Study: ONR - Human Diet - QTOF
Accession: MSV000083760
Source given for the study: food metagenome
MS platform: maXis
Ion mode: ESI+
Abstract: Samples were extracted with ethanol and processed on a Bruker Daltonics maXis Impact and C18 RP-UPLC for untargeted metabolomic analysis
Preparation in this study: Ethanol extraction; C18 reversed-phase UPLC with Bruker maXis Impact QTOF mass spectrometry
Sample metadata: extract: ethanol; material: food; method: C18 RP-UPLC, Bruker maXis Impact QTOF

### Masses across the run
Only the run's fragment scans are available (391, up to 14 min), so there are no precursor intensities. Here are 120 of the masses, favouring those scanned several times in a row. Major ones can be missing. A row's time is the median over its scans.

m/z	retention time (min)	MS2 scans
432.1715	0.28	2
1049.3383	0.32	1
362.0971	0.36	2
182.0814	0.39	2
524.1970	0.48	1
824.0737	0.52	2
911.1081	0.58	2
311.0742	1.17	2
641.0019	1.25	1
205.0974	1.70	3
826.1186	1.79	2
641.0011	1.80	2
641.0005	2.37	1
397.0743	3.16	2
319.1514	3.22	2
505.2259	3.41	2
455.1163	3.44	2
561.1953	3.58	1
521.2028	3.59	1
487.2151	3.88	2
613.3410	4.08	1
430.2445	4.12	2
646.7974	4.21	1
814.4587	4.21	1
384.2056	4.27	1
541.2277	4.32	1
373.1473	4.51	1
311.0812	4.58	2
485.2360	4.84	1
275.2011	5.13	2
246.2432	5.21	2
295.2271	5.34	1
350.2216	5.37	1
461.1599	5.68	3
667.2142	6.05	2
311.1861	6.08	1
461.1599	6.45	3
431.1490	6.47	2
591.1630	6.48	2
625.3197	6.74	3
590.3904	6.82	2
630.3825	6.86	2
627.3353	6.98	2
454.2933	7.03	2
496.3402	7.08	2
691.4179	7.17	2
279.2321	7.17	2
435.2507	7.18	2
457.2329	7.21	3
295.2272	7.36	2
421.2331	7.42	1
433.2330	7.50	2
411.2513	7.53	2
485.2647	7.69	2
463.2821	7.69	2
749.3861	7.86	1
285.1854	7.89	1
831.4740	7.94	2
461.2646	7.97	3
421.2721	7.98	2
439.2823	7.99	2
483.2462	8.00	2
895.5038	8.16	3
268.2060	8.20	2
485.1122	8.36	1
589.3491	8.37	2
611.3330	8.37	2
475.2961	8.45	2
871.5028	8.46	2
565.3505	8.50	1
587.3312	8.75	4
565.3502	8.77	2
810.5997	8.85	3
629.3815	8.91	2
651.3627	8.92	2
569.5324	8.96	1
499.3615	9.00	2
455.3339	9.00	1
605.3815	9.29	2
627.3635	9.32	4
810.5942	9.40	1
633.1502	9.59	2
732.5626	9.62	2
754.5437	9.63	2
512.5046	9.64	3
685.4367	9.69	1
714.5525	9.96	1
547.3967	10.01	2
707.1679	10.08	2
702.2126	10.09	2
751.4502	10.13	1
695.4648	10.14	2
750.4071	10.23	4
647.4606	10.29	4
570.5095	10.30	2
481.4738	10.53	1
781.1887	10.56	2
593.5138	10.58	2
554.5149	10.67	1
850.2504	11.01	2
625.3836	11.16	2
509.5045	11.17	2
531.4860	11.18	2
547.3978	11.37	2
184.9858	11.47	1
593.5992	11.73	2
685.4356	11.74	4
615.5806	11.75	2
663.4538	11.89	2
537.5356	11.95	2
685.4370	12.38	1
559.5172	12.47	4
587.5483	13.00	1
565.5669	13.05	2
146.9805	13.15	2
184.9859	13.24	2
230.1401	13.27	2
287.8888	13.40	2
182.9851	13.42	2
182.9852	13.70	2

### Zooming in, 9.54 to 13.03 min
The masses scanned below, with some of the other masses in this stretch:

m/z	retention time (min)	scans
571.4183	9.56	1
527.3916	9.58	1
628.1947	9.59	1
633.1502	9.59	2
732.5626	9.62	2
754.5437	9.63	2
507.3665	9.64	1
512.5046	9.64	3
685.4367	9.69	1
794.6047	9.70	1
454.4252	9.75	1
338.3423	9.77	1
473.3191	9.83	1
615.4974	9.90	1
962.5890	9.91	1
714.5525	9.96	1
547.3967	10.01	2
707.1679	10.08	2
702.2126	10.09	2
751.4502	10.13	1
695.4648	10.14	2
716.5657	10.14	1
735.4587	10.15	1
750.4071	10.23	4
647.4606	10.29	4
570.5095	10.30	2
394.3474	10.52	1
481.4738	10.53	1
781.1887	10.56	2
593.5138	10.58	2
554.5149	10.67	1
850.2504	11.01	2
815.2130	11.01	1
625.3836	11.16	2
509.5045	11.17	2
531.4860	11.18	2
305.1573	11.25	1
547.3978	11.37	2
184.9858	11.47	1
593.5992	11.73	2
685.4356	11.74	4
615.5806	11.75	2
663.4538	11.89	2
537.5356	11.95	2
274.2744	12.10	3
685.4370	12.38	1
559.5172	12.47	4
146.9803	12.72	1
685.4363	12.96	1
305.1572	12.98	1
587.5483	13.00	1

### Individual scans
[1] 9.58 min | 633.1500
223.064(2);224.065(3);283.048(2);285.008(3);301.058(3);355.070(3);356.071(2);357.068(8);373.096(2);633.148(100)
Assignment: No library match. Formula: undetermined.

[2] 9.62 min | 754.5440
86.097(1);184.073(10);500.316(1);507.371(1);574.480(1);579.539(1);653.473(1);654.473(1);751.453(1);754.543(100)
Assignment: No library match. Formula: undetermined. Low-mass fragments fit 86.097 C5H12N+.

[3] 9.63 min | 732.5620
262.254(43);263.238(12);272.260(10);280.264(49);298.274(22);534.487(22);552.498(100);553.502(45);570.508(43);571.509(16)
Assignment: Ion formula C40H78NO10+; adduct and structure open.

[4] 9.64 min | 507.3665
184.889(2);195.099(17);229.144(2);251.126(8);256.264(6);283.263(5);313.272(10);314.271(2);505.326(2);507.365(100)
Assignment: Ion formula probably C28H52NaO6+. The call may need more than this one scan.

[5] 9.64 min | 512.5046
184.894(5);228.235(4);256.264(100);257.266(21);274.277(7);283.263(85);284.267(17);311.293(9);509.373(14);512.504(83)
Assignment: Ion formula C32H66NO3+; adduct and structure open. A better scan would help confirm this.

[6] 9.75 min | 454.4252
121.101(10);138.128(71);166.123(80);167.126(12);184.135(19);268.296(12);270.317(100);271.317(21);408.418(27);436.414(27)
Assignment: Tentatively 10-(octadecylamino)-10-oxodecanoic acid, CCCCCCCCCCCCCCCCCCNC(=O)CCCCCCCCC(=O)O or a related isomer (C28H55NO3, [M+H]+). Class: Fatty Acyls.
Fragment ions:
121.101: C9H13+
138.128: C9H16N+
166.123: C10H16NO+
270.317: C18H40N+ (loss of C10H16O3)

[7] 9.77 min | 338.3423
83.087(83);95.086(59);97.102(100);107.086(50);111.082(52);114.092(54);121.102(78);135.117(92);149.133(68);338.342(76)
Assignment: Likely formula C22H43NO ([M+H]+, ion C22H44NO+).
Fragment ions:
83.087: C6H11+
95.086: C7H11+
97.102: C7H13+
107.086: C8H11+
111.082: C7H11O+
114.092: C6H12NO+
121.102: C9H13+
135.117: C10H15+
149.133: C11H17+
338.342: precursor

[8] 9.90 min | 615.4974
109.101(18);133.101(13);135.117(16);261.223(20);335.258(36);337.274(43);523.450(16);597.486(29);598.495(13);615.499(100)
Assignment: Ion formula probably C39H67O5+.

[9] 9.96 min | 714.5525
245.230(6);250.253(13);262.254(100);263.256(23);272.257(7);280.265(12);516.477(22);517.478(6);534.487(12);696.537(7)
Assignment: Tentatively the lipid HexCer 34:2;O3 (C40H75NO9, [M+H]+).
Fragment ions:
250.253: C17H32N+
262.254: C18H32N+
280.265: C18H34NO+

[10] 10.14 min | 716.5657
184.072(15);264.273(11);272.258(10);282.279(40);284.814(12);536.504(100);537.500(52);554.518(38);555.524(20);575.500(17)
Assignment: Ion formula probably C40H78NO9+. A better scan would help confirm this.

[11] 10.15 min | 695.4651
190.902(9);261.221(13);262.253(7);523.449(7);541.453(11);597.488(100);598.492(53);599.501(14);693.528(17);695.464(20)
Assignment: Likely formula C39H67O8P ([M+H]+, ion C39H68O8P+).

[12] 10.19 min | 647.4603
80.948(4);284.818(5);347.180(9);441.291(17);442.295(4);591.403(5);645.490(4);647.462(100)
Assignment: Ion formula C42H64O3P+; adduct and structure open. A better scan would help confirm this.

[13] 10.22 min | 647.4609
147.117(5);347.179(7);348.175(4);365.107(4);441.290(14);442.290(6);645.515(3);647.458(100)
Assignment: Ion formula probably C42H64O3P+.

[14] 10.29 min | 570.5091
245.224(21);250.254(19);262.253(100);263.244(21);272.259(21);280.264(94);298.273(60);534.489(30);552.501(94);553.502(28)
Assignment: Ion formula C34H68NO5+; adduct and structure open.

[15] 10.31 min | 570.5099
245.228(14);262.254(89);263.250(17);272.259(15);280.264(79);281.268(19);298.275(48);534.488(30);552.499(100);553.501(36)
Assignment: Likely formula C34H67NO5 ([M+H]+, ion C34H68NO5+).
Fragment ions:
245.228: C18H29+
262.254: C18H32N+
272.259: C16H34NO2+
280.264: C18H34NO+
298.275: C18H36NO2+
534.488: C34H64NO3+ (loss of 2 H2O)
552.499: C34H66NO4+ (loss of H2O)

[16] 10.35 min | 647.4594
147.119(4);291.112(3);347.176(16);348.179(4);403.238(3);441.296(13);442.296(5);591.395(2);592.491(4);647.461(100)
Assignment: Ion formula C42H64O3P+; adduct and structure open. A better scan would help confirm this.

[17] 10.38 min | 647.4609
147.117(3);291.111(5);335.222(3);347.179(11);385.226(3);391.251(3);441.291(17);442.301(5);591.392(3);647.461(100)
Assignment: Ion formula C42H64O3P+; adduct and structure open. A better scan would help confirm this.

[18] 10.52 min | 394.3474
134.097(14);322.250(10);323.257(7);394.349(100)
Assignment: Ion formula C28H44N+; adduct and structure open. A better scan would help confirm this.

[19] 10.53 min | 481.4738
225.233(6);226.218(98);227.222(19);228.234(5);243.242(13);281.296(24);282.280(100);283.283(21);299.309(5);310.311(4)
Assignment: Likely formula C30H60N2O2 ([M+H]+, ion C30H61N2O2+).
Fragment ions:
225.233: C14H29N2+
226.218: C14H28NO+
281.296: C18H37N2+
282.280: C18H36NO+ (loss of C12H25NO)
310.311: C20H40NO+ (loss of C10H21NO)
Candidates for C30H60N2O2 [M+H]+, with the chance of each:
CCCCCCCCCCCCCCCC(=O)NCCNC(=O)CCCCCCCCCCC (in silico) 0.18
other 0.82

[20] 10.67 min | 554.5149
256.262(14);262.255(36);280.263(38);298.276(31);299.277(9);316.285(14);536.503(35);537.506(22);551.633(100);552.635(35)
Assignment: Ion formula C34H68NO4+; adduct and structure open.

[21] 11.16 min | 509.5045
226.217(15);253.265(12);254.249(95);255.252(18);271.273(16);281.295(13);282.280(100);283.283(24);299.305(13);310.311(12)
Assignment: Tentatively N-[2-(tetradecanoylamino)ethyl]hexadecanamide, CCCCCCCCCCCCCCCC(=O)NCCNC(=O)CCCCCCCCCCCCC or a related isomer (C32H64N2O2, [M+H]+). Class: Fatty Acyls.
Fragment ions:
226.217: C14H28NO+
253.265: C16H33N2+
254.249: C16H32NO+
281.295: C18H37N2+
282.280: C18H36NO+
310.311: C20H40NO+ (loss of C12H25NO)

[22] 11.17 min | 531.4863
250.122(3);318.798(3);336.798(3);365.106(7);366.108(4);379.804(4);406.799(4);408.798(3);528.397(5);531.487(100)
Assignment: Elutes with scan 21, and together they fit one molecule, C32H64N2O2, as [M+H]+ there and [M+Na]+ here. The ion is then C32H64N2NaO2+.

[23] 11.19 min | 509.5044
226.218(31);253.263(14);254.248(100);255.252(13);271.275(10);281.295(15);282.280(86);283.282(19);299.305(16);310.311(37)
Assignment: Tentatively N-[2-(tetradecanoylamino)ethyl]hexadecanamide, CCCCCCCCCCCCCCCC(=O)NCCNC(=O)CCCCCCCCCCCCC or a related isomer (C32H64N2O2, [M+H]+). Class: Fatty Acyls.
Fragment ions:
226.218: C14H28NO+
254.248: C16H32NO+
271.275: C16H35N2O+
281.295: C18H37N2+
282.280: C18H36NO+
310.311: C20H40NO+ (loss of C12H25NO)

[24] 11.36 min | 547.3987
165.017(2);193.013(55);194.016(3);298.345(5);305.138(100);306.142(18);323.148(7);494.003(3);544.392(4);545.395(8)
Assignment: Ion formula C33H55O6+; adduct and structure open.

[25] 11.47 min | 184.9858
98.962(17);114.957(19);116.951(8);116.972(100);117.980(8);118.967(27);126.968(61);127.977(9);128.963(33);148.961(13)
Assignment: Likely inorganic or metal-containing ion.

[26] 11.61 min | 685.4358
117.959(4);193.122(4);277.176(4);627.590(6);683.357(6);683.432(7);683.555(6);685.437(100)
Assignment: Ion formula probably C42H63NaO4P+. Another ion of the same compound would help confirm this.

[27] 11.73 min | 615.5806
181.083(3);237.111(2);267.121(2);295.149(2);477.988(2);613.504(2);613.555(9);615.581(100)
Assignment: Ion formula C38H76N2NaO2+; adduct and structure open. Another ion of the same compound would help confirm this.

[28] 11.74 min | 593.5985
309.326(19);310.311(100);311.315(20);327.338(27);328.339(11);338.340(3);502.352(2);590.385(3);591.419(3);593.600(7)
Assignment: [M+H]+ of C38H76N2O2; probably CCCCCCCCCCCCCCCCCC(=O)NCCNC(=O)CCCCCCCCCCCCCCCCC or a near isomer. Class: Fatty Acyls.
Fragment ions:
309.326: C20H41N2+
310.311: C20H40NO+
327.338: C20H43N2O+
593.600: precursor

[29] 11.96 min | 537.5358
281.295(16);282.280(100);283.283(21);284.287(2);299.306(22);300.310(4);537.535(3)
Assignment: Tentatively N-[2-(hexadecanoylamino)ethyl]hexadecanamide, CCCCCCCCCCCCCCCC(=O)NCCNC(=O)CCCCCCCCCCCCCCC or a related isomer (C34H68N2O2, [M+H]+). Class: Fatty Acyls.
Fragment ions:
281.295: C18H37N2+
282.280: C18H36NO+
299.306: C18H39N2O+
537.535: precursor

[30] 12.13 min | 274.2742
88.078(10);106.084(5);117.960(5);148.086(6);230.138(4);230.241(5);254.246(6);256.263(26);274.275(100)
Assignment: Ion formula C16H36NO2+; adduct and structure open. A better scan would help confirm this.

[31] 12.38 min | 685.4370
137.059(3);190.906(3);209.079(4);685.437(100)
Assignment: Likely siloxane background ion. A better scan would help confirm this.

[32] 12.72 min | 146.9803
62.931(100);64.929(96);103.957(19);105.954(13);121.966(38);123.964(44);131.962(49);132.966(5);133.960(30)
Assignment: Likely inorganic or metal-containing ion.

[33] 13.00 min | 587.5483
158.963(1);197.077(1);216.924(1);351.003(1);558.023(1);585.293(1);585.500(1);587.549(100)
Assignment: Ion formula C36H72N2NaO2+; adduct and structure open. Another ion of the same compound would help confirm this.

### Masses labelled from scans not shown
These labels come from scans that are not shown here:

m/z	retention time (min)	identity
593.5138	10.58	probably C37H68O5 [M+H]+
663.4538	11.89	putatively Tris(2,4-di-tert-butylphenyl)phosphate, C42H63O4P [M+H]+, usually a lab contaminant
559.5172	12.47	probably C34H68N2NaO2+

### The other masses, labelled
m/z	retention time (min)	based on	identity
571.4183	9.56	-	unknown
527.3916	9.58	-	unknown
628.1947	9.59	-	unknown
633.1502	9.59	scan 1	unknown
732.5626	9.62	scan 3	probably C40H78NO10+
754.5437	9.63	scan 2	unknown
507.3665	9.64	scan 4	tentatively C28H52NaO6+
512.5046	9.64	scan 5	probably C32H66NO3+
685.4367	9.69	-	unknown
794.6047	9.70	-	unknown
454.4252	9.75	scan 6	tentatively 10-(octadecylamino)-10-oxodecanoic acid or an isomer, C28H55NO3 [M+H]+, usually a lab contaminant
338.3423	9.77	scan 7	probably C22H43NO [M+H]+
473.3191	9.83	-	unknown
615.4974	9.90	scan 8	tentatively C39H67O5+
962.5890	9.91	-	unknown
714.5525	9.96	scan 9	tentatively HexCer 34:2;O3, C40H75NO9 [M+H]+
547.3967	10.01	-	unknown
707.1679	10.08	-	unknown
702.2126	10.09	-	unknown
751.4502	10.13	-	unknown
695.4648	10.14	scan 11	probably C39H67O8P [M+H]+
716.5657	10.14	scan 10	tentatively C40H78NO9+
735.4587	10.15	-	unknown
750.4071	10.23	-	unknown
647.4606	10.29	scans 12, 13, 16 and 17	probably C42H64O3P+
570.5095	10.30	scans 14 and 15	probably C34H67NO5 [M+H]+
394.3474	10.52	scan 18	probably C28H44N+
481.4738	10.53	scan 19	probably C30H60N2O2 [M+H]+
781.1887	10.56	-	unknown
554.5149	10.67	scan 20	probably C34H68NO4+
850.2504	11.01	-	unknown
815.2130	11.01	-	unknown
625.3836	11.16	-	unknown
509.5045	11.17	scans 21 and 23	tentatively N-[2-(tetradecanoylamino)ethyl]hexadecanamide or an isomer, C32H64N2O2 [M+H]+, usually a lab contaminant
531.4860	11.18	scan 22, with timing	probably [M+Na]+ of the molecule that gives 509.5045 (C32H64N2O2), usually a lab contaminant
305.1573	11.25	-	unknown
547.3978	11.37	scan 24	probably C33H55O6+
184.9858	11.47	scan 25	probably an inorganic or metal-containing ion
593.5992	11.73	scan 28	likely CCCCCCCCCCCCCCCCCC(=O)NCCNC(=O)CCCCCCCCCCCCCCCCC or an isomer, C38H76N2O2 [M+H]+, usually a lab contaminant
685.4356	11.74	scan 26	tentatively C42H63NaO4P+
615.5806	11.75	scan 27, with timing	probably [M+Na]+ of the molecule that gives 593.5992 (C38H76N2O2), usually a lab contaminant
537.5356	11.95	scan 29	tentatively N-[2-(hexadecanoylamino)ethyl]hexadecanamide or an isomer, C34H68N2O2 [M+H]+, usually a lab contaminant
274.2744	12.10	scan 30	probably C16H36NO2+
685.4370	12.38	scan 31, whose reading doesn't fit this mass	unknown
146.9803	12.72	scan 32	probably an inorganic or metal-containing ion
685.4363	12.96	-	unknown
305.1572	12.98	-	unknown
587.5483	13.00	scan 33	probably C36H72N2NaO2+

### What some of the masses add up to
- At 11.17 min, 2 masses probably come from one molecule, tentatively N-[2-(tetradecanoylamino)ethyl]hexadecanamide or an isomer (C32H64N2O2), usually a lab contaminant: 509.5045 [M+H]+ and 531.4860 [M+Na]+.
- At 11.73 min, 2 masses probably come from one molecule, likely CCCCCCCCCCCCCCCCCC(=O)NCCNC(=O)CCCCCCCCCCCCCCCCC or an isomer (C38H76N2O2), usually a lab contaminant: 593.5992 [M+H]+ and 615.5806 [M+Na]+.